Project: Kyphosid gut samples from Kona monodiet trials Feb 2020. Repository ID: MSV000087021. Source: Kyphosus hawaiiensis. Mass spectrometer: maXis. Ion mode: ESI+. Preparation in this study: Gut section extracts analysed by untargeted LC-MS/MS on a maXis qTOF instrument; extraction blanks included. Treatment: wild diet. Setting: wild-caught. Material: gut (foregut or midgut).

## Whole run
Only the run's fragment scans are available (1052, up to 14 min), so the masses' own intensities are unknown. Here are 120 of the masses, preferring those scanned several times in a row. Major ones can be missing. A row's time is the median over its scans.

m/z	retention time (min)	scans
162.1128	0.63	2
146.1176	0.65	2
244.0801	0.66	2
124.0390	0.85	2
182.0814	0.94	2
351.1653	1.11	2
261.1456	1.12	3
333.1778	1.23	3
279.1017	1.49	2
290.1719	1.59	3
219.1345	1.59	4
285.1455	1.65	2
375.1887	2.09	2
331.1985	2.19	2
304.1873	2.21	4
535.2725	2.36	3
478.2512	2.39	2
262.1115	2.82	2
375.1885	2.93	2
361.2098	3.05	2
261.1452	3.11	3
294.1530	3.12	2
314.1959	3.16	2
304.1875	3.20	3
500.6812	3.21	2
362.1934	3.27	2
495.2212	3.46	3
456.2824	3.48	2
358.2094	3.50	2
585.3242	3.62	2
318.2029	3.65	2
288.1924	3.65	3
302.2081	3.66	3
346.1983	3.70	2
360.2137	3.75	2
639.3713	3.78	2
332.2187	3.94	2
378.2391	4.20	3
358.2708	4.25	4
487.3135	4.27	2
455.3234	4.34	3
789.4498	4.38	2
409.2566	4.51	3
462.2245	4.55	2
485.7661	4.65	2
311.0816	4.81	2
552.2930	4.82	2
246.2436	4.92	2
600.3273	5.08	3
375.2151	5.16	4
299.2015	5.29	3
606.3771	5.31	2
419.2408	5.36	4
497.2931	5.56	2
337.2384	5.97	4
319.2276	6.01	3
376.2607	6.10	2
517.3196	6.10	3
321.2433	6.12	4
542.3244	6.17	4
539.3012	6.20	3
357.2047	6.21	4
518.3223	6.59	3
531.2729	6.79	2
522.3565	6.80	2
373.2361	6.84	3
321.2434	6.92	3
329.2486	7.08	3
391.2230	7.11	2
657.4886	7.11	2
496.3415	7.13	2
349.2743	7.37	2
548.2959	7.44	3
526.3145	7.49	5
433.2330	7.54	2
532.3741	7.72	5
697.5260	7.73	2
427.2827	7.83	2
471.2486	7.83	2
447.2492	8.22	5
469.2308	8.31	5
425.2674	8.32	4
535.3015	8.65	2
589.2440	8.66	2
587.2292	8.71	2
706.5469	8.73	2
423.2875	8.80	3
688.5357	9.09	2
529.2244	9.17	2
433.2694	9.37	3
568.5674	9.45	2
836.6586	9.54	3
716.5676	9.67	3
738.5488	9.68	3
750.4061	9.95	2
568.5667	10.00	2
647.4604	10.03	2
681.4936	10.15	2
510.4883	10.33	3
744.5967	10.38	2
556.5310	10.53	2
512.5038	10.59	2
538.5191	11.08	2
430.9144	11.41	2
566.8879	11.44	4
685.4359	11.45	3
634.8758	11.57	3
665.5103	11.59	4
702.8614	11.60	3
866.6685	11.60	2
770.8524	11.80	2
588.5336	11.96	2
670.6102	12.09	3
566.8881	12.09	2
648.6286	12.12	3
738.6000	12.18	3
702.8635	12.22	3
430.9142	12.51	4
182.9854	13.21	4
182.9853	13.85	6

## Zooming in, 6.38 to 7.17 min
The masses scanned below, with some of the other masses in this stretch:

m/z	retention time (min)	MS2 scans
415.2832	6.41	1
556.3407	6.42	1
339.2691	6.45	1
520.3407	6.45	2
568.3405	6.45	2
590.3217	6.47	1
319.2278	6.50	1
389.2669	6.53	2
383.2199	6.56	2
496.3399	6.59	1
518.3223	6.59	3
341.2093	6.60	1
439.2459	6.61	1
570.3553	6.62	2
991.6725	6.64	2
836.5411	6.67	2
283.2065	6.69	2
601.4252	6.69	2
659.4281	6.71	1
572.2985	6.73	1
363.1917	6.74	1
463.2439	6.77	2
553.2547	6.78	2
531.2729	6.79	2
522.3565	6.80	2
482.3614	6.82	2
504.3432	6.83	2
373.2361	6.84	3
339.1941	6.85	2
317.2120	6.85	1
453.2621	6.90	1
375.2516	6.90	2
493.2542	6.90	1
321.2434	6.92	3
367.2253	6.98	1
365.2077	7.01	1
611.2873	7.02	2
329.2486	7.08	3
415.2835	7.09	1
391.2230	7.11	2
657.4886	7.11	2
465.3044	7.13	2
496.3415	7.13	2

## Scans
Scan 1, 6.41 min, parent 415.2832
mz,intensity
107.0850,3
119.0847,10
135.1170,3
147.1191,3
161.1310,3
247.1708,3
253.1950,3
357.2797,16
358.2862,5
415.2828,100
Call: Level 3: C24H40O4 | [M+Na]+ | ChenoDeoxyCholic acid or isomer | CC(CCC(=O)O)C1CCC2C3C(O)CC4CC(O)CCC4(C)C3CCC12C The spectrum does not separate it from CC(CCC(=O)O)C1CCC2C3CCC4C(O)C(O)CCC4(C)C3CCC12C. Compound class: Lipids and lipid-like molecules > Steroids and steroid derivatives.
Annotated peaks:
- 107.0850: C8H11+
- 119.0847: C9H11+
- 135.1170: C10H15+
- 161.1310: C12H17+
- 357.2797: C24H37O2+
- 415.2828: C24H40NaO4+ precursor

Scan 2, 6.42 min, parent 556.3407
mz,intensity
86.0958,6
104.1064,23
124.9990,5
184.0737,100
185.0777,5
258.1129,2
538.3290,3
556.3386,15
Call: LPC 21:5, C29H50NO7P, [M+H]+; lysophosphatidylcholine by its class-specific fragments. The chain is known only by its carbons and double bonds.
Annotated peaks:
- 86.0958: C5H12N+
- 104.1064: C5H14NO+
- 124.9990: C2H6O4P+
- 184.0737: C5H15NO4P+
- 556.3386: C29H51NO7P+ precursor

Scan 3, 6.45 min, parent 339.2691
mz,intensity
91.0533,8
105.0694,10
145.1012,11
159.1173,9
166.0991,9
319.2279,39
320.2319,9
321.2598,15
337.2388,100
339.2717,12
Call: By mass alone: 159.1173 C12H15+, 145.1012 C11H13+, 105.0694 C8H9+, 91.0533 C7H7+. No confident formula. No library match.

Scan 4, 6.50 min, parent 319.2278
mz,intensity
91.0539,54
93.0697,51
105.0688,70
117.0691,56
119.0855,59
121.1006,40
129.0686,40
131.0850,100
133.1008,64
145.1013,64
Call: Ion formula C20H31O3+; adduct and structure open. Confidence 1.00.
Annotated peaks:
- 91.0539: C7H7+
- 93.0697: C7H9+
- 105.0688: C8H9+
- 117.0691: C9H9+
- 119.0855: C9H11+
- 121.1006: C9H13+
- 129.0686: C10H9+
- 131.0850: C10H11+
- 133.1008: C10H13+
- 145.1013: C11H13+

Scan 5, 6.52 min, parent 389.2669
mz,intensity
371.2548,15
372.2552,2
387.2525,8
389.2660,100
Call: Tentative composition C22H38NaO4+. Confidence 0.90.
Annotated peaks:
- 371.2548: C22H36NaO3+
- 389.2660: C22H38NaO4+ precursor

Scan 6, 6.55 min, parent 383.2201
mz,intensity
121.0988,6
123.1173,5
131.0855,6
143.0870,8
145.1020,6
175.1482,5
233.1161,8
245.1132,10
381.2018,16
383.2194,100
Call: Ion C22H32NaO4+, likely [M+Na]+ of C22H32O4; structure open. Confidence 0.90.
Annotated peaks:
- 123.1173: C9H15+
- 131.0855: C10H11+
- 175.1482: C13H19+
- 233.1161: C14H17O3+
- 245.1132: C13H18NaO3+
- 383.2194: C22H32NaO4+ precursor

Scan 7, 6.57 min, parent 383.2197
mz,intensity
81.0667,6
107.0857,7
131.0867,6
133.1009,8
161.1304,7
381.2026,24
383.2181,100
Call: Ion formula C22H32NaO4+; adduct and structure open.

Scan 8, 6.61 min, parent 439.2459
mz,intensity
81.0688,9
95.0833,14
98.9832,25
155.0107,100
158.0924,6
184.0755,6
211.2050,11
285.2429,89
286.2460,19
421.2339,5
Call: Ion formula C20H40O8P+; adduct and structure open. Confidence 0.97. Class: Glycerophospholipids.
Annotated peaks:
- 81.0688: C6H9+
- 98.9832: H4O4P+
- 155.0107: C3H8O5P+
- 211.2050: C14H27O+
- 285.2429: C17H33O3+
- 421.2339: C20H38O7P+

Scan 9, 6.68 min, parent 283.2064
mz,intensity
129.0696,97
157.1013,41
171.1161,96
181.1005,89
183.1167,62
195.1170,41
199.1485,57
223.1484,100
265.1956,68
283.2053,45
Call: Ion formula C20H27O+; adduct and structure open. Confidence 1.00.
Annotated peaks:
- 129.0696: C10H9+
- 157.1013: C12H13+
- 171.1161: C13H15+
- 181.1005: C14H13+
- 183.1167: C14H15+
- 195.1170: C15H15+
- 199.1485: C15H19+
- 223.1484: C17H19+
- 265.1956: C20H25+
- 283.2053: C20H27O+ precursor

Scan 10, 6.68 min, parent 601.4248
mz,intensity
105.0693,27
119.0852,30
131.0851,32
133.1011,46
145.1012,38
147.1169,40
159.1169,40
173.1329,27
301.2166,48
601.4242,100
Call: Ion formula C40H57O4+; adduct and structure open. Confidence 1.00.
Annotated peaks:
- 105.0693: C8H9+
- 119.0852: C9H11+
- 131.0851: C10H11+
- 133.1011: C10H13+
- 145.1012: C11H13+
- 147.1169: C11H15+
- 159.1169: C12H15+
- 173.1329: C13H17+
- 301.2166: C20H29O2+
- 601.4242: C40H57O4+ precursor

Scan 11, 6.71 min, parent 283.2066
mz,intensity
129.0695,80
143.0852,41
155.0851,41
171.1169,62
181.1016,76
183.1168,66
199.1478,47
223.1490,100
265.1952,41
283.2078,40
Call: Ion formula C20H27O+; adduct and structure open. Confidence 1.00.
Annotated peaks:
- 129.0695: C10H9+
- 143.0852: C11H11+
- 155.0851: C12H11+
- 171.1169: C13H15+
- 181.1016: C14H13+
- 183.1168: C14H15+
- 199.1478: C15H19+
- 265.1952: C20H25+
- 283.2078: C20H27O+ precursor

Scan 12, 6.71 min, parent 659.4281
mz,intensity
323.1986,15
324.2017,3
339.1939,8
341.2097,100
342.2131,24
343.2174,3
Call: Tentative composition C40H60NaO6+. Confidence 0.83.

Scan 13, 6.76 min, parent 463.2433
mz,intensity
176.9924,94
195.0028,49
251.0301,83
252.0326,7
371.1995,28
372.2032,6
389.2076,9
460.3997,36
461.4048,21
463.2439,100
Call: Tentatively the lipid LPG O-14:1 (C20H41O8P, [M+Na]+).

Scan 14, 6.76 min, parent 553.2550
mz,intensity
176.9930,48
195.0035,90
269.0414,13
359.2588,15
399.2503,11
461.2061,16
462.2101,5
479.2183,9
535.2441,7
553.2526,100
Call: Probably LPG 20:5, C26H43O9P, as [M+Na]+. Confidence 0.82.
Annotated peaks:
- 359.2588: C23H35O3+
- 535.2441: C26H41NaO8P+
- 553.2526: C26H43NaO9P+ precursor

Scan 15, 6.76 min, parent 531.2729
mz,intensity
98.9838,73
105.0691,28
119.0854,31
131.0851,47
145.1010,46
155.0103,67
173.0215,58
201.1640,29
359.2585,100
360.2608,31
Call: Comes out with scan 14, and together they fit one molecule, C26H43O9P, as [M+Na]+ there and [M+H]+ here. Tentatively the lipid LPG 20:5 (C26H43O9P, [M+H]+). Confidence 0.58.
Annotated peaks:
- 98.9838: H4O4P+
- 105.0691: C8H9+
- 119.0854: C9H11+
- 131.0851: C10H11+
- 145.1010: C11H13+
- 155.0103: C3H8O5P+
- 201.1640: C15H21+
- 359.2585: C23H35O3+

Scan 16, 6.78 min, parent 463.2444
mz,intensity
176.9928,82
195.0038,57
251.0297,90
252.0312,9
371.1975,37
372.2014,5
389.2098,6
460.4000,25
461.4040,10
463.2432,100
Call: Ion formula C20H41NaO8P+; adduct and structure open.

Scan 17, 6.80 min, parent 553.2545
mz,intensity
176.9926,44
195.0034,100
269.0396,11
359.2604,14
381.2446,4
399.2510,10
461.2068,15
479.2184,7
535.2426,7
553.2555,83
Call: Probably LPG 20:5, C26H43O9P, as [M+Na]+. Confidence 0.82.
Annotated peaks:
- 176.9926: C3H7NaO5P+
- 195.0034: C3H9NaO6P+
- 535.2426: C26H41NaO8P+
- 553.2555: C26H43NaO9P+ precursor

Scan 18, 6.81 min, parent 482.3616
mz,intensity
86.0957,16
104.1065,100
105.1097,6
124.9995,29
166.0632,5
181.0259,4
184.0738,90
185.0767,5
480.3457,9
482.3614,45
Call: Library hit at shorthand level: LPC O-16:0 | C24H52NO6P | [M+H]+. Class: ether lysophosphatidylcholine.
Annotated peaks:
- 86.0957: C5H12N+
- 104.1065: C5H14NO+
- 124.9995: C2H6O4P+
- 166.0632: C5H13NO3P+
- 184.0738: C5H15NO4P+
- 482.3614: C24H53NO6P+ precursor

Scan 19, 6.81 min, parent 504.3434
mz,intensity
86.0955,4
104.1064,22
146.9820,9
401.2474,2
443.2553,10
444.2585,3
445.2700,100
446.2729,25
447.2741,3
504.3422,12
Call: Elutes with scan 18, and together they fit one molecule, C24H52NO6P, as [M+H]+ there and [M+Na]+ here. Tentatively the lipid LPC O-16:0 (C24H52NO6P, [M+Na]+). Confidence 0.62.
Annotated peaks:
- 86.0955: C5H12N+
- 104.1064: C5H14NO+
- 146.9820: C2H5NaO4P+
- 445.2700: C21H43NaO6P+
- 504.3422: C24H52NNaO6P+ precursor

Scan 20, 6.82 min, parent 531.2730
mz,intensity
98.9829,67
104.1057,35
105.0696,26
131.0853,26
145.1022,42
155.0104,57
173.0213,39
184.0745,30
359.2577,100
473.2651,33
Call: Elutes with scan 14, and together they fit one molecule, C26H43O9P, as [M+Na]+ there and [M+H]+ here. Without that clue: By mass alone: 131.0853 C10H11+, 105.0696 C8H9+, 104.1057 C5H14NO+. No confident formula. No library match.

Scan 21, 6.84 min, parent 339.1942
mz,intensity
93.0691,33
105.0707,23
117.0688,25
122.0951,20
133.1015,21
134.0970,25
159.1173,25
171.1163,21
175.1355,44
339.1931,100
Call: By mass alone: 171.1163 C13H15+, 159.1173 C12H15+, 133.1015 C10H13+, 117.0688 C9H9+, 93.0691 C7H9+. No confident formula. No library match.

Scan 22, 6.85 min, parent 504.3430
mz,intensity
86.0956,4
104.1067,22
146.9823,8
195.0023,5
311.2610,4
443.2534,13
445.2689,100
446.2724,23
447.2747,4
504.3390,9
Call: Appears at about the same time as scan 18, and together they fit one molecule, C24H52NO6P, as [M+H]+ there and [M+Na]+ here. Tentatively the lipid LPC O-16:0 (C24H52NO6P, [M+Na]+). Confidence 0.62.
Annotated peaks:
- 86.0956: C5H12N+
- 104.1067: C5H14NO+
- 146.9823: C2H5NaO4P+
- 195.0023: C3H9NaO6P+
- 445.2689: C21H43NaO6P+
- 504.3390: C24H52NNaO6P+ precursor

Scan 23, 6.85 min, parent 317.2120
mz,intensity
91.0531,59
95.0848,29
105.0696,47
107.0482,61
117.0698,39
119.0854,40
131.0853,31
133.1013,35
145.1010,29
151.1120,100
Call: Ion formula C20H29O3+; adduct and structure open. Confidence 1.00.
Chance of each structure:
- CCC=CCC1C(=O)C=CC1CC=CCC=CCCCC(=O)O as [M+H]+ (13%)
- Prostaglandin J2, CCCCCC(O)C=CC1C(=O)C=CC1CC=CCCCC(=O)O as [M+H-H2O]+ (3%)
- something else (84%)
Annotated peaks:
- 91.0531: C7H7+
- 95.0848: C7H11+
- 105.0696: C8H9+
- 107.0482: C7H7O+
- 117.0698: C9H9+
- 119.0854: C9H11+
- 131.0853: C10H11+
- 133.1013: C10H13+
- 145.1010: C11H13+
- 151.1120: C10H15O+

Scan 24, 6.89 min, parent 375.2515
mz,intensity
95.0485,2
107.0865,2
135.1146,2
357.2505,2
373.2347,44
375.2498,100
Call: Tentative composition C21H36NaO4+.

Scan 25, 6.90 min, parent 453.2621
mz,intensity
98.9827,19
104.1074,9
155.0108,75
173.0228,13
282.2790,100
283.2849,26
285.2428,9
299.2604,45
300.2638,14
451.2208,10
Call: Tentative composition C21H42O8P+. Another ion of the same compound would help confirm this.

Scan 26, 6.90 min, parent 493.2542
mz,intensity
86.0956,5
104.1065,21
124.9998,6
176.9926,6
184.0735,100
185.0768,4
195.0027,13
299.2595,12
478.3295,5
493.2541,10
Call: By mass alone: 104.1065 C5H14NO+, 86.0956 C5H12N+. No confident formula. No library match.

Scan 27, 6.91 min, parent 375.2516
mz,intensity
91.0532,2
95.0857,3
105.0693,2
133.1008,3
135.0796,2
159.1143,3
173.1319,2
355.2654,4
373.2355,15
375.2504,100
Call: Tentative composition C21H36NaO4+. This scan alone may not settle the call.

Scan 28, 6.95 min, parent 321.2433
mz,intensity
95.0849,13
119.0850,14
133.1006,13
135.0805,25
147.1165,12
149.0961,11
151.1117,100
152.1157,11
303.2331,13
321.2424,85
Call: [M+H]+ of C20H32O3; a weak lead is 12,15-Epoxy-13,14-dimethyloctadeca-12,14,16-trienoic acid, CC=Cc1oc(CCCCCCCCCCC(=O)O)c(C)c1C or something close to it. Confidence 0.62.
Annotated peaks:
- 95.0849: C7H11+
- 119.0850: C9H11+
- 133.1006: C10H13+
- 135.0805: C9H11O+
- 147.1165: C11H15+
- 149.0961: C10H13O+
- 151.1117: C10H15O+
- 321.2424: C20H33O3+ precursor

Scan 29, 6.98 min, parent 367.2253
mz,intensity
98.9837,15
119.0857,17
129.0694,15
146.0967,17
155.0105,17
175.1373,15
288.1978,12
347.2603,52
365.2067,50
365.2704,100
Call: Tentative composition C22H32NaO3+. This scan alone may not settle the call. Some main peaks are unassigned, so the spectrum may be mixed.

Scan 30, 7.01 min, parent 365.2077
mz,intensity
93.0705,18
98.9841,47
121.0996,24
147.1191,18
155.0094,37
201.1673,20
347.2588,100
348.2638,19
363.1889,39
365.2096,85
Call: By mass alone: 93.0705 C7H9+. No confident formula. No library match.

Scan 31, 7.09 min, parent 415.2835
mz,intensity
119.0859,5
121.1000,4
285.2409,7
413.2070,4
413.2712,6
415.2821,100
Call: Tentative composition C24H40NaO4+. Confidence 0.54.
Chance of each structure for C24H40O4 [M+Na]+:
- ChenoDeoxyCholic acid, CC(CCC(=O)O)C1CCC2C3C(O)CC4CC(O)CCC4(C)C3CCC12C (32%)
- something else (68%)
Annotated peaks:
- 119.0859: C9H11+
- 121.1000: C9H13+
- 285.2409: C17H33O3+
- 415.2821: C24H40NaO4+ precursor

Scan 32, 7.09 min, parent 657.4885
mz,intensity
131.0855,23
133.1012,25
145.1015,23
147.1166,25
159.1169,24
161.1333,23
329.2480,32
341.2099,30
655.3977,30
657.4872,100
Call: Ion formula C44H65O4+; adduct and structure open. Confidence 0.95. Class: Fatty Acyls.
Annotated peaks:
- 131.0855: C10H11+
- 133.1012: C10H13+
- 145.1015: C11H13+
- 147.1166: C11H15+
- 159.1169: C12H15+
- 329.2480: C22H33O2+
- 341.2099: C22H29O3+
- 657.4872: C44H65O4+ precursor

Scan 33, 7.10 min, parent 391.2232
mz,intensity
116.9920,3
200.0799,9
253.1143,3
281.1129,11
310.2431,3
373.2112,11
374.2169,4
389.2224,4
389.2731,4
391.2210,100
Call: Mass differences fit H2O to 373.2112. No confident formula. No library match.

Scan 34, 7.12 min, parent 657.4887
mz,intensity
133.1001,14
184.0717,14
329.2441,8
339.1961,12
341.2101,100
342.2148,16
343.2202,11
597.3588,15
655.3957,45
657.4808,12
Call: Ion formula C44H65O4+; adduct and structure open. This scan alone may not settle the call. Confidence 0.93.
Annotated peaks:
- 133.1001: C10H13+
- 339.1961: C22H27O3+
- 341.2101: C22H29O3+
- 657.4808: C44H65O4+ precursor

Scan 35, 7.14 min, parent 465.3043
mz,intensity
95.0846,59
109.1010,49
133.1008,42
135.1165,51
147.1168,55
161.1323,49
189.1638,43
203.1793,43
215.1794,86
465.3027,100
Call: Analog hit: 5beta-Cholestane-3alpha,7alpha,26-triol | CC(CO)CCCC(C)C1CCC2C3C(O)CC4CC(O)CCC4(C)C3CCC12C | [M+H-2H2O]+ | delta +79.9568 | +O3S. Ion formula C27H45O4S+. Suggests sulfate added. The link is tentative.
Annotated peaks:
- 95.0846: C7H11+
- 109.1010: C8H13+
- 133.1008: C10H13+
- 135.1165: C10H15+
- 147.1168: C11H15+
- 161.1323: C12H17+
- 189.1638: C14H21+
- 203.1793: C15H23+
- 215.1794: C16H23+
- 465.3027: C27H45O4S+ precursor

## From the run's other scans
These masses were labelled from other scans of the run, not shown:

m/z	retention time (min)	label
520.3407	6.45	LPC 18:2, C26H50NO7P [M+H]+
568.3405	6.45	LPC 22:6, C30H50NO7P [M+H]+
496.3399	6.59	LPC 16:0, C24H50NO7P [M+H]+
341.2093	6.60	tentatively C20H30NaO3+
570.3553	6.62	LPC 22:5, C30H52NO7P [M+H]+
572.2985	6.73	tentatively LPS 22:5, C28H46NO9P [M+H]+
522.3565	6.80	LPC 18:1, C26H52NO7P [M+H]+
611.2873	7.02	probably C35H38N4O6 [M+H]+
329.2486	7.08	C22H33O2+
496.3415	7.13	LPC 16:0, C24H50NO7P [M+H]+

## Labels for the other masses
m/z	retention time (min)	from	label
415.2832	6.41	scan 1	tentatively ChenoDeoxyCholic acid or an isomer, C24H40O4 [M+Na]+
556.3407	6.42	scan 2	LPC 21:5, C29H50NO7P [M+H]+
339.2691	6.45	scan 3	unassigned
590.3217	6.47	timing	probably [M+Na]+ of the molecule that gives 568.3405 (LPC 22:6)
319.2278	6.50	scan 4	C20H31O3+
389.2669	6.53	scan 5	tentatively C22H38NaO4+
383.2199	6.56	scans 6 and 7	probably C22H32O4 [M+Na]+
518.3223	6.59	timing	probably [M+Na]+ of the molecule that gives 496.3399 (LPC 16:0)
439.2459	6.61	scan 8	C20H40O8P+
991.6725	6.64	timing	probably [2M+H]+ of the molecule that gives 496.3399 (LPC 16:0)
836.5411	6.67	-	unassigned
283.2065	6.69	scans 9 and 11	C20H27O+
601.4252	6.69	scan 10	C40H57O4+
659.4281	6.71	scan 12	tentatively C40H60NaO6+
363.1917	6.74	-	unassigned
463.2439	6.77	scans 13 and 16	tentatively LPG O-14:1, C20H41O8P [M+Na]+
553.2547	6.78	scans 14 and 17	likely LPG 20:5, C26H43O9P [M+Na]+
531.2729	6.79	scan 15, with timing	probably [M+H]+ of the molecule that gives 553.2547 (likely LPG 20:5)
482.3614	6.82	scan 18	putatively LPC O-16:0, C24H52NO6P [M+H]+
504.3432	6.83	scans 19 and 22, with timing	probably [M+Na]+ of the molecule that gives 482.3614 (putatively LPC O-16:0)
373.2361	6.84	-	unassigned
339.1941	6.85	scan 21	unassigned
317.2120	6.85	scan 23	C20H29O3+
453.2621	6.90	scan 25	tentatively C21H42O8P+
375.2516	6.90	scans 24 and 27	tentatively C21H36NaO4+
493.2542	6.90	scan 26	unassigned
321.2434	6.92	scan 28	tentatively 12,15-Epoxy-13,14-dimethyloctadeca-12,14,16-trienoic acid or an isomer, C20H32O3 [M+H]+
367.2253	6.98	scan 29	tentatively C22H32NaO3+ (the spectrum may be mixed)
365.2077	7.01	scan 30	unassigned
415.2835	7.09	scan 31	tentatively C24H40NaO4+
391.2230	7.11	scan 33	unassigned
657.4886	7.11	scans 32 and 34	C44H65O4+
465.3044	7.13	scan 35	C27H45O4S+

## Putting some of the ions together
- At 6.45 min, 2 masses probably come from one molecule, LPC 22:6 (C30H50NO7P): 568.3405 [M+H]+ and 590.3217 [M+Na]+.
- At 6.59 min, 3 masses probably come from one molecule, LPC 16:0 (C24H50NO7P): 496.3399 [M+H]+, 518.3223 [M+Na]+ and 991.6725 [2M+H]+.
- At 6.78 min, 2 masses probably come from one molecule, likely LPG 20:5 (C26H43O9P): 553.2547 [M+Na]+ and 531.2729 [M+H]+.
- At 6.82 min, 2 masses probably come from one molecule, putatively LPC O-16:0 (C24H52NO6P): 482.3614 [M+H]+ and 504.3432 [M+Na]+.